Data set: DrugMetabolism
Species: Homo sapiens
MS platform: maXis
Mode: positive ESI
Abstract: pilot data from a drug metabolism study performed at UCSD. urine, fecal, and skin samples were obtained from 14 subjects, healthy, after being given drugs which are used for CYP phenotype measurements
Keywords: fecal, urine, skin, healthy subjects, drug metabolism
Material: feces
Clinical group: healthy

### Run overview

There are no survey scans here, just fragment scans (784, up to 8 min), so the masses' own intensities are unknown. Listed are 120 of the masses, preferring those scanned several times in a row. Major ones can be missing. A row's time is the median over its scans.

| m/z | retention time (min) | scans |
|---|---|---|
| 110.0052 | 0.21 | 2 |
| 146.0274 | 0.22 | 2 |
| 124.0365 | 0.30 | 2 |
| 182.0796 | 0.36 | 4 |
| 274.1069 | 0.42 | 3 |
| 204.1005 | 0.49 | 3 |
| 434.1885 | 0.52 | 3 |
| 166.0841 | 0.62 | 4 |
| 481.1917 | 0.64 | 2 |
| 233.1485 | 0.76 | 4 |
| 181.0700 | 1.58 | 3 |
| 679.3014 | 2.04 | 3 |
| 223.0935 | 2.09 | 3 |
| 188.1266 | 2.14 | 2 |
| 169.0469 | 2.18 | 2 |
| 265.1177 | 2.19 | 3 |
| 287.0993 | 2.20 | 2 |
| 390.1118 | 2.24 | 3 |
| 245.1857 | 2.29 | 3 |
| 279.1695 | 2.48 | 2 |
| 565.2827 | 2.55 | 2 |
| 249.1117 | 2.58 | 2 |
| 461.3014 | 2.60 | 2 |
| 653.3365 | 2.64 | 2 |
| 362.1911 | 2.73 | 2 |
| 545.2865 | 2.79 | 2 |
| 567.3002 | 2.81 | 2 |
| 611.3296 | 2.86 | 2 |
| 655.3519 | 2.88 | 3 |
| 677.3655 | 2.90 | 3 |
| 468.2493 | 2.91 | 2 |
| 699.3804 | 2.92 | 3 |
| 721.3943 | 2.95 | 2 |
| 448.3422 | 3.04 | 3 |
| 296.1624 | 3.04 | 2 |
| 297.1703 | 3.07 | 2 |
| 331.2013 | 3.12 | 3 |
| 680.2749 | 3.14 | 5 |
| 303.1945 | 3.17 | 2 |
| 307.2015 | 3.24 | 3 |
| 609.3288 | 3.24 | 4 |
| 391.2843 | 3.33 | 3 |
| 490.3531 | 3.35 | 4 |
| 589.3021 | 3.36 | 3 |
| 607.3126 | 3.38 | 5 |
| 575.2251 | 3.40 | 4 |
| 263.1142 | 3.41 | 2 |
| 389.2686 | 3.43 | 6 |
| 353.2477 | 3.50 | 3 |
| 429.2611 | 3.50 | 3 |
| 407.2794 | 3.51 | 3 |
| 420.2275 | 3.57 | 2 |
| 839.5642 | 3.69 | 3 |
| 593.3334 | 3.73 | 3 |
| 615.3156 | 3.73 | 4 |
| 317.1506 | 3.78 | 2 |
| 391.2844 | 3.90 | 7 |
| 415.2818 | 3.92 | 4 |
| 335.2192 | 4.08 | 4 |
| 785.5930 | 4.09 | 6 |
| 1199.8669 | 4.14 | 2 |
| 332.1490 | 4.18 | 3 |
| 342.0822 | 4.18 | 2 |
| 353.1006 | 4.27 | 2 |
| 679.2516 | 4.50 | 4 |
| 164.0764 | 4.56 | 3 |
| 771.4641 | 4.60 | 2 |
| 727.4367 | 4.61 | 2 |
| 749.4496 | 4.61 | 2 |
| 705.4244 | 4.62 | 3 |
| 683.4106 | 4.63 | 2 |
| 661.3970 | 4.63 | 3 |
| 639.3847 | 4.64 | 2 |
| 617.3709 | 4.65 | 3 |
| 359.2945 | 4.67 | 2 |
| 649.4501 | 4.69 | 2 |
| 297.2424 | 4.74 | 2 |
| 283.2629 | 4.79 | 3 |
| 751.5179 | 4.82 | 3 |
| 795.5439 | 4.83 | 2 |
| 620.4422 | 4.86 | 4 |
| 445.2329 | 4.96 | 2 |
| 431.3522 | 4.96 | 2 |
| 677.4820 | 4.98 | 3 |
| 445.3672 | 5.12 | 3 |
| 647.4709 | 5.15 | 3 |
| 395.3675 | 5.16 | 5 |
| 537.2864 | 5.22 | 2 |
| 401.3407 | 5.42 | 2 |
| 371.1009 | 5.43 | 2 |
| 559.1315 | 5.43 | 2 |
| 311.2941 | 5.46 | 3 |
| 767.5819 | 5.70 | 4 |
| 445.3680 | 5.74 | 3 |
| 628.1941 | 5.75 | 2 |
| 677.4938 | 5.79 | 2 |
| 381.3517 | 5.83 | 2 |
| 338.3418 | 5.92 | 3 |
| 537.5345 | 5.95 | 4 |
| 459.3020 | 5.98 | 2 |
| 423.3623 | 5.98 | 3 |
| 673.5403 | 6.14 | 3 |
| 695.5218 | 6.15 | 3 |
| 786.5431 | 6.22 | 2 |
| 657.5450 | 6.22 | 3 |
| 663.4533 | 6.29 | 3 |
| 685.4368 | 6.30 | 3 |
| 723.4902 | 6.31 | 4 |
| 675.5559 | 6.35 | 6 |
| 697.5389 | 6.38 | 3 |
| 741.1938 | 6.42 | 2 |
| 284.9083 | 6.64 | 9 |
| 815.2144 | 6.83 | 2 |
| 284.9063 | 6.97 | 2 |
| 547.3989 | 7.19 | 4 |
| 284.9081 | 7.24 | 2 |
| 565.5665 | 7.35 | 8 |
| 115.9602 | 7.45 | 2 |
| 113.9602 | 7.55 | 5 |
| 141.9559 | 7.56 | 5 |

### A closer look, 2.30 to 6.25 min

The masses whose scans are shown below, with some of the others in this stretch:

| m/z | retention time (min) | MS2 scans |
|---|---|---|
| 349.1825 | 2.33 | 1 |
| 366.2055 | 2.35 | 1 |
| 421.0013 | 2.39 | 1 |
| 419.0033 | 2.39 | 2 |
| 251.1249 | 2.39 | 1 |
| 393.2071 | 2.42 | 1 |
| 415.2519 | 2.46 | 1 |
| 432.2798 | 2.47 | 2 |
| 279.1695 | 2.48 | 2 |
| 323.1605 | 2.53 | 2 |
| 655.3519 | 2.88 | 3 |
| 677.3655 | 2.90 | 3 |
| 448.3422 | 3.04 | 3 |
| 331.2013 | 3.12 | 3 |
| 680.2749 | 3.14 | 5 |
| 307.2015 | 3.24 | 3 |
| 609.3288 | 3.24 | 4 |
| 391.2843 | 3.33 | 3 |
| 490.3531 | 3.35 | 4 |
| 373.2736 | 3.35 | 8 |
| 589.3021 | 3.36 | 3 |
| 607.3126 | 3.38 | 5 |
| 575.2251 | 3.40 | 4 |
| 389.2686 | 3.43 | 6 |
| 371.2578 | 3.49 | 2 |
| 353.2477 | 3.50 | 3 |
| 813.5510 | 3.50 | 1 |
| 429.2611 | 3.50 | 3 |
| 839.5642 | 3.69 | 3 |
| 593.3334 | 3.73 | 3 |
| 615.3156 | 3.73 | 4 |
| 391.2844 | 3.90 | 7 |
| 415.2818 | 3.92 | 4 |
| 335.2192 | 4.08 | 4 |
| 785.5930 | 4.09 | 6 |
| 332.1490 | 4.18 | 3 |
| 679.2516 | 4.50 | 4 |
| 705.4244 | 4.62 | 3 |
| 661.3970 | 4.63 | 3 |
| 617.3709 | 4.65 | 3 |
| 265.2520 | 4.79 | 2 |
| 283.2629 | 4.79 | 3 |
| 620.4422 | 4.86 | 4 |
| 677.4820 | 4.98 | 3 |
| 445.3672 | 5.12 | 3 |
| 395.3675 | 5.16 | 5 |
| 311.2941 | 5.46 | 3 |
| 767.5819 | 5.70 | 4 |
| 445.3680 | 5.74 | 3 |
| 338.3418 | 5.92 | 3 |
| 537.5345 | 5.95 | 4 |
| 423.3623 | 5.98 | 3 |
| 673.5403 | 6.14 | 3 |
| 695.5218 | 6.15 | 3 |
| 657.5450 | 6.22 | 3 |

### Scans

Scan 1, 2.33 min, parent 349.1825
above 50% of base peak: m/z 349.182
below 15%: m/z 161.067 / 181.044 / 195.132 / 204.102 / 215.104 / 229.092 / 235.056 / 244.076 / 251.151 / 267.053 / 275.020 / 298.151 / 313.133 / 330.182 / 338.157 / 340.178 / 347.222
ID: Tentative composition C14H30NaO8+. This ion alone may not settle the call.

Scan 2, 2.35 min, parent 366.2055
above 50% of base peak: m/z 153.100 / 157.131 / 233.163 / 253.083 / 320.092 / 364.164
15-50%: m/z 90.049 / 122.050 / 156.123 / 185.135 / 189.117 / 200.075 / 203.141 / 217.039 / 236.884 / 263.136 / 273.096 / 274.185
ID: Tentative composition C18H28N3O5+. This scan alone may not settle the call.

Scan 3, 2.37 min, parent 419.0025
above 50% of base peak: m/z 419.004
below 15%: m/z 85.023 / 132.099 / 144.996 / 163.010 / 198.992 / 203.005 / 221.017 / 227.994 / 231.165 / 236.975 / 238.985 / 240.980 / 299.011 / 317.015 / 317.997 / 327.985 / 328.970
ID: Tentatively Sucralose, OCC1OC(OC2(CCl)OC(CCl)C(O)C2O)C(O)C(O)C1Cl or a related isomer (C12H19Cl3O8, [M+Na]+). Estimated probability 0.56. Likely class: Organooxygen compounds.
Peak formulas, by exact mass: 419.004: C12H19Cl3NaO8+ precursor; 236.975: C5H7ClNaO7+; 221.017: C6H11ClNaO5+

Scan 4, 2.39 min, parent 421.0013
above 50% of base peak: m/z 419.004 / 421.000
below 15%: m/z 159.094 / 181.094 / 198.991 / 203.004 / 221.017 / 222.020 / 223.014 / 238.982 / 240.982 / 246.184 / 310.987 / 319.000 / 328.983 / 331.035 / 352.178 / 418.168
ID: Tentative composition C12H19Cl3NaO8+. The selected precursor is its M+2 isotope peak. Estimated probability 0.52.

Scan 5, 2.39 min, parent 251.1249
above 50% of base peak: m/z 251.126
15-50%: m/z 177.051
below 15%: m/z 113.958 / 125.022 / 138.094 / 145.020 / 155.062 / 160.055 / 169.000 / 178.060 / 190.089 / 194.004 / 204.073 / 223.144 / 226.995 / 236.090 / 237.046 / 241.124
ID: Tentative composition C12H20NaO4+. This ion alone may not settle the call.

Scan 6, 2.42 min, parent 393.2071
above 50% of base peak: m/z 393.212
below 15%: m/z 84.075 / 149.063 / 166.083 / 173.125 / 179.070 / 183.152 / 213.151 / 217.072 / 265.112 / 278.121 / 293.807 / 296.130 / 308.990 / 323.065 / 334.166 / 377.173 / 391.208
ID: Tentative composition C16H34NaO9+. This ion alone may not settle the call.

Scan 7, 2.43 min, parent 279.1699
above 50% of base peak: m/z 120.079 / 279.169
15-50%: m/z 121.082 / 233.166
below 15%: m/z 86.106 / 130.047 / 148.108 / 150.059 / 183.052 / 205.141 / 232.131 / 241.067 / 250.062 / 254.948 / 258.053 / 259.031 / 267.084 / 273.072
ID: Ion C15H23N2O3+, likely [M+H]+ of C15H22N2O3; structure open. Estimated probability 0.85. Likely class: Carboxylic acids and derivatives.
Peak formulas, by exact mass: 279.169: C15H23N2O3+ precursor; 233.166: C14H21N2O+ (loss of CH2O2); 232.131: C14H18NO2+ (loss of CH5NO); 120.079: C8H10N+

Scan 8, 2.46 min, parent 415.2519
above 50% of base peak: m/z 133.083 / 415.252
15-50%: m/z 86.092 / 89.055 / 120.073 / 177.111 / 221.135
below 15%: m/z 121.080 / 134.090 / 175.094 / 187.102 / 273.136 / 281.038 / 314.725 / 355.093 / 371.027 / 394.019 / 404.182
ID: The ion is C18H39O10+. This scan alone may not settle the call. Some main peaks are unassigned, so the spectrum may be mixed.

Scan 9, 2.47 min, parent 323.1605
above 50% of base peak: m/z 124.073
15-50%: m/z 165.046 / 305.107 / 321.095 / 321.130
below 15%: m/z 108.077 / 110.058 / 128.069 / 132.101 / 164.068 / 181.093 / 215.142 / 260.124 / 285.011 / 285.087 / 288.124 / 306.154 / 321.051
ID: Tentative composition C16H23N2O5+. The call may need more than this one scan. Some main peaks are unassigned, so the spectrum may be mixed.

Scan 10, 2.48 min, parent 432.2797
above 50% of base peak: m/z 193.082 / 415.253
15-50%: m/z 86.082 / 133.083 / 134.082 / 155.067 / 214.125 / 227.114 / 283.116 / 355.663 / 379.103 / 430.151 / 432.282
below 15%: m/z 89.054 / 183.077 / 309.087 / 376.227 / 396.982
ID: Tentative composition C18H42NO10+. This scan alone may not settle the call. Some main peaks are unassigned, so the spectrum may be mixed.

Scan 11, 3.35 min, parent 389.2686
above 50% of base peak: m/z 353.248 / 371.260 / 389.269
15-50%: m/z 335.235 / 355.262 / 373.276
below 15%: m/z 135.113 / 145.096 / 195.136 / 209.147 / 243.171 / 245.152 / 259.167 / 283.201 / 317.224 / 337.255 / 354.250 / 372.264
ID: The ion is C24H37O4+. Estimated probability 1.00. Likely class: Steroids and steroid derivatives.
Peak formulas, by exact mass: 389.269: C24H37O4+ precursor; 371.260: C24H35O3+ (loss of H2O); 353.248: C24H33O2+ (loss of 2 H2O); 335.235: C24H31O+ (loss of 3 H2O); 317.224: C24H29+; 259.167: C17H23O2+; 245.152: C16H21O2+; 243.171: C17H23O+; 195.136: C12H19O2+

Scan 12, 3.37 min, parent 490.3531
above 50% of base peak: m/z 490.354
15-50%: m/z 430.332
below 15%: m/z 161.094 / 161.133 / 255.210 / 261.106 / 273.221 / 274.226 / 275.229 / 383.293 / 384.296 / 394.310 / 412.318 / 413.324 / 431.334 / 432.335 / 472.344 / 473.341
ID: Ion C29H48NO5+, likely [M+H]+ of C29H47NO5; structure open. Estimated probability 0.91. Likely class: Steroids and steroid derivatives.
Candidates for C29H47NO5 [M+H]+, with the chance of each: CC(=O)OC1CC(CO)CNC12OC1CC3C4CCC5CC(O)CCC5(C)C4CCC3(C)C1C2C (in silico) (0.17); not listed (0.83)
Peak formulas, by exact mass: 490.354: C29H48NO5+ precursor; 472.344: C29H46NO4+ (loss of H2O); 430.332: C27H44NO3+ (loss of C2H4O2); 412.318: C27H42NO2+ (loss of C2H6O3); 383.293: C26H39O2+; 273.221: C19H29O+; 255.210: C19H27+; 161.133: C12H17+

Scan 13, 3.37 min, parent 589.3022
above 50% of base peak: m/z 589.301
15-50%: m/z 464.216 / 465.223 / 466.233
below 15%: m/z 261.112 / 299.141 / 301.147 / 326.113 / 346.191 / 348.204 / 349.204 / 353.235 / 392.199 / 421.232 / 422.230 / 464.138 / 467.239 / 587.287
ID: Ion C33H41N4O6+, likely [M+H]+ of C33H40N4O6; structure open. Estimated probability 0.94. Likely class: Tetrapyrroles and derivatives.
Candidates for C33H40N4O6 [M+H]+, with the chance of each: CC=C1C(=CC2=NC(=Cc3[nH]c(CC4NC(=O)C(CC)=C4C)c(C)c3CCC(=O)O)C(CCC(=O)O)=C2C)NC(=O)C1C (in silico) (0.12); not listed (0.88)
Peak formulas, by exact mass: 589.301: C33H41N4O6+ precursor; 465.223: C28H33O6+; 348.204: C22H26N3O+; 346.191: C22H24N3O+; 326.113: C17H16N3O4+

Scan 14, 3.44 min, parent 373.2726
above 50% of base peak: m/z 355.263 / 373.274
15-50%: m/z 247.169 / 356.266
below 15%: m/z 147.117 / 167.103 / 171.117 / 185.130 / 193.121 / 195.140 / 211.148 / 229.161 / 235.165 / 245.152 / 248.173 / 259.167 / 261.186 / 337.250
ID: The ion is C24H37O3+. Estimated probability 1.00. Likely class: Steroids and steroid derivatives.
Peak formulas, by exact mass: 373.274: C24H37O3+ precursor; 355.263: C24H35O2+ (loss of H2O); 337.250: C24H33O+ (loss of 2 H2O); 261.186: C17H25O2+; 259.167: C17H23O2+; 247.169: C16H23O2+; 245.152: C16H21O2+; 211.148: C16H19+; 193.121: C12H17O2+; 185.130: C14H17+; 171.117: C13H15+; 147.117: C11H15+

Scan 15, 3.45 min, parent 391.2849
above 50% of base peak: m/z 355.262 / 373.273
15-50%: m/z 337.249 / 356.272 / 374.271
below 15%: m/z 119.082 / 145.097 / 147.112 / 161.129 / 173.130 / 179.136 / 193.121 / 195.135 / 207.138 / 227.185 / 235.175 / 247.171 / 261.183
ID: C24H38O4, [M+H]+: 3a,7k-chenodeoxy-cholic-acid or an isomer (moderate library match). CC(CCC(=O)O)C1CCC2C3C(=O)CC4CC(O)CCC4(C)C3CCC12C.
Peak formulas, by exact mass: 373.273: C24H37O3+ (loss of H2O); 355.262: C24H35O2+ (loss of 2 H2O); 337.249: C24H33O+ (loss of 3 H2O); 261.183: C17H25O2+; 207.138: C13H19O2+; 173.130: C13H17+

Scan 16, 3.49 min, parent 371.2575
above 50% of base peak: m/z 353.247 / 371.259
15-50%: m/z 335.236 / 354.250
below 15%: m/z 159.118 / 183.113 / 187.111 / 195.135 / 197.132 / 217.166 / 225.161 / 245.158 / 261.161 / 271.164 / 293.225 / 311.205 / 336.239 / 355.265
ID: The ion is C24H35O3+. Possibly formed in the source. Estimated probability 0.97.
Peak formulas, by exact mass: 371.259: C24H35O3+ precursor; 353.247: C24H33O2+ (loss of H2O); 335.236: C24H31O+ (loss of 2 H2O); 293.225: C22H29+ (loss of C2H6O3); 225.161: C17H21+; 197.132: C15H17+; 187.111: C13H15O+

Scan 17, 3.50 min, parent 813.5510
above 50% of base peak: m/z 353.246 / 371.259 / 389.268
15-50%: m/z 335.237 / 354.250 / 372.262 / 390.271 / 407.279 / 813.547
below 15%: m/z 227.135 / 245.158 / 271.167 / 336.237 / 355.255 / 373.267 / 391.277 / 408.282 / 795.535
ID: The ion is C48H77O10+. Estimated probability 1.00. Likely class: Steroids and steroid derivatives.
Peak formulas, by exact mass: 813.547: C48H77O10+ precursor; 795.535: C48H75O9+ (loss of H2O); 407.279: C24H39O5+; 389.268: C24H37O4+; 371.259: C24H35O3+; 353.246: C24H33O2+; 335.237: C24H31O+; 271.167: C18H23O2+

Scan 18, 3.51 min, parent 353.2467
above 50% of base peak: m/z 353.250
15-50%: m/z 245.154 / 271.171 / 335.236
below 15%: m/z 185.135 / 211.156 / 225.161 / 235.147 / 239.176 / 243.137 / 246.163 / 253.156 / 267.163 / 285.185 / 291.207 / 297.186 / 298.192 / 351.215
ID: Tentative composition C24H33O2+. Possibly formed in the source. Estimated probability 0.84.
Peak formulas, by exact mass: 353.250: C24H33O2+ precursor; 335.236: C24H31O+ (loss of H2O); 297.186: C20H25O2+ (loss of C4H8); 291.207: C22H27+ (loss of C2H6O2); 285.185: C19H25O2+ (loss of C5H8); 271.171: C18H23O2+ (loss of C6H10); 253.156: C18H21O+; 245.154: C16H21O2+; 243.137: C16H19O2+; 239.176: C18H23+; 235.147: C18H19+; 225.161: C17H21+

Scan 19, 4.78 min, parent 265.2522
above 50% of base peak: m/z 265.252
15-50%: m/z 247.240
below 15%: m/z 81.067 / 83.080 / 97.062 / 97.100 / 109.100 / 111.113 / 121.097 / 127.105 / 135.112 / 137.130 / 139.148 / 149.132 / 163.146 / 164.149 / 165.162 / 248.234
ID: The ion is C18H33O+. Estimated probability 0.99.
Peak formulas, by exact mass: 265.252: C18H33O+ precursor; 247.240: C18H31+ (loss of H2O); 165.162: C12H21+; 163.146: C12H19+; 149.132: C11H17+; 139.148: C10H19+; 109.100: C8H13+; 97.100: C7H13+

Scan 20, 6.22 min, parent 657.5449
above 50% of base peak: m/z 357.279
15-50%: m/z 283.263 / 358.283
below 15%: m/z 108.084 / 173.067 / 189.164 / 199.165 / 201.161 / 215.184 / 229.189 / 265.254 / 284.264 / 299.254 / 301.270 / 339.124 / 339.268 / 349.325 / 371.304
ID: Ion C42H73O5+, likely [M+H]+ of C42H72O5; structure open. Estimated probability 0.90. Likely class: Steroids and steroid derivatives.
Peak formulas, by exact mass: 357.279: C24H37O2+; 283.263: C18H35O2+

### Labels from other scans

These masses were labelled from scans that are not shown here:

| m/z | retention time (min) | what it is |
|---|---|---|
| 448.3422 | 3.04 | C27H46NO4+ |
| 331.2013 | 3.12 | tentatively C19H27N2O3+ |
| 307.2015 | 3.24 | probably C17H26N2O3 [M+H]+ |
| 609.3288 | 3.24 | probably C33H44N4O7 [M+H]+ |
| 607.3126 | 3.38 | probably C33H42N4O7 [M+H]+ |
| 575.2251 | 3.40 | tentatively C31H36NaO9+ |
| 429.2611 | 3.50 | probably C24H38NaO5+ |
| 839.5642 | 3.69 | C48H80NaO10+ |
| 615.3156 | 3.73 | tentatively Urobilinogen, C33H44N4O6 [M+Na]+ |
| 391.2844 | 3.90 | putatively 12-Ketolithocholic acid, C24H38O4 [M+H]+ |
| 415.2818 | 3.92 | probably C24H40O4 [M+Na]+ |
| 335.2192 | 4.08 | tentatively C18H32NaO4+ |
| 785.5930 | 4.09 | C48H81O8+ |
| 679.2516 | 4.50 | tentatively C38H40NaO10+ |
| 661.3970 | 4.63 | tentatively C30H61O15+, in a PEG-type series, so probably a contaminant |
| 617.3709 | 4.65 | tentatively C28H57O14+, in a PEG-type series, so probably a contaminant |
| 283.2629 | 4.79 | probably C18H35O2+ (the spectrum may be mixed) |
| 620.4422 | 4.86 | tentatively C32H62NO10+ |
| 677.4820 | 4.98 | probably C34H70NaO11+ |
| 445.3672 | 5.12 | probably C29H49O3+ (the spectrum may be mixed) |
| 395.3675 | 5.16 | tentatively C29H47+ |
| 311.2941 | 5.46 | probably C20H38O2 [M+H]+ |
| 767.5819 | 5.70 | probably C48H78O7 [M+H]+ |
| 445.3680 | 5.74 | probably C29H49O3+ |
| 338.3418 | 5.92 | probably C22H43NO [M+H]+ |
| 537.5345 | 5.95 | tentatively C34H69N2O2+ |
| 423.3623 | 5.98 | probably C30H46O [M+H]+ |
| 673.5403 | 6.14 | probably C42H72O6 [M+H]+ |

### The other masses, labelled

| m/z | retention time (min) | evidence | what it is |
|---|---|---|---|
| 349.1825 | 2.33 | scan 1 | tentatively C14H30NaO8+ |
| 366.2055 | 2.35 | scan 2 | tentatively C18H28N3O5+ |
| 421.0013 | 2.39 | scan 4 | perhaps an isotope peak of C12H19Cl3NaO8+ |
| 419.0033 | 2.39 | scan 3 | tentatively Sucralose or an isomer, C12H19Cl3O8 [M+Na]+ |
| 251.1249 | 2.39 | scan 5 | tentatively C12H20NaO4+ |
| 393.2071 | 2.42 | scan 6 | tentatively C16H34NaO9+ |
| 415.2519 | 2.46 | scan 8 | probably C18H39O10+ (the spectrum may be mixed), in a PEG-type series, so probably a contaminant |
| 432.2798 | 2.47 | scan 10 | tentatively C18H42NO10+ (the spectrum may be mixed) |
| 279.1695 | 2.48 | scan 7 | probably C15H22N2O3 [M+H]+ |
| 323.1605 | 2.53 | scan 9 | tentatively C16H23N2O5+ (the spectrum may be mixed) |
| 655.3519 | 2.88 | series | likely an ethoxylated polymer, in a series with steps of C2H4O |
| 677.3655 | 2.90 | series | likely an ethoxylated polymer, in a series with steps of C2H4O |
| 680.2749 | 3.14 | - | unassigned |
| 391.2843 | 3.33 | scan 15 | tentatively 3a,7k-chenodeoxy-cholic-acid or an isomer, C24H38O4 [M+H]+ |
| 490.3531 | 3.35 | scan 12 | probably C29H47NO5 [M+H]+ |
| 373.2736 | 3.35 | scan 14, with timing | probably [M+H-H2O]+ of the molecule that gives 391.2843 (tentatively 3a,7k-chenodeoxy-cholic-acid or an isomer) |
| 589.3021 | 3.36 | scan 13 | probably C33H40N4O6 [M+H]+ |
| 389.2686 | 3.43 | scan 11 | C24H37O4+ |
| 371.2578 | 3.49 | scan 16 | C24H35O3+ |
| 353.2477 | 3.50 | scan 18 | tentatively C24H33O2+ |
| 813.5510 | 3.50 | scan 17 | C48H77O10+ |
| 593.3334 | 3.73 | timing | probably [M+H]+ of the molecule that gives 615.3156 (tentatively Urobilinogen) |
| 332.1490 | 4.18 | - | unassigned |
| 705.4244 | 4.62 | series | likely an ethoxylated polymer, in a series with steps of C2H4O |
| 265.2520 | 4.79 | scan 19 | C18H33O+ |
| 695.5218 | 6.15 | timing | probably [M+Na]+ of the molecule that gives 673.5403 (C42H72O6) |
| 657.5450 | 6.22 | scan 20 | probably C42H72O5 [M+H]+ |

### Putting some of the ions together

- At 3.33 min, 2 masses probably come from one molecule, tentatively 3a,7k-chenodeoxy-cholic-acid or an isomer (C24H38O4): 391.2843 [M+H]+ and 373.2736 [M+H-H2O]+.
- At 3.73 min, 2 masses probably come from one molecule, tentatively Urobilinogen (C33H44N4O6): 615.3156 [M+Na]+ and 593.3334 [M+H]+.
- At 6.14 min, 2 masses probably come from one molecule, C42H72O6: 673.5403 [M+H]+ and 695.5218 [M+Na]+.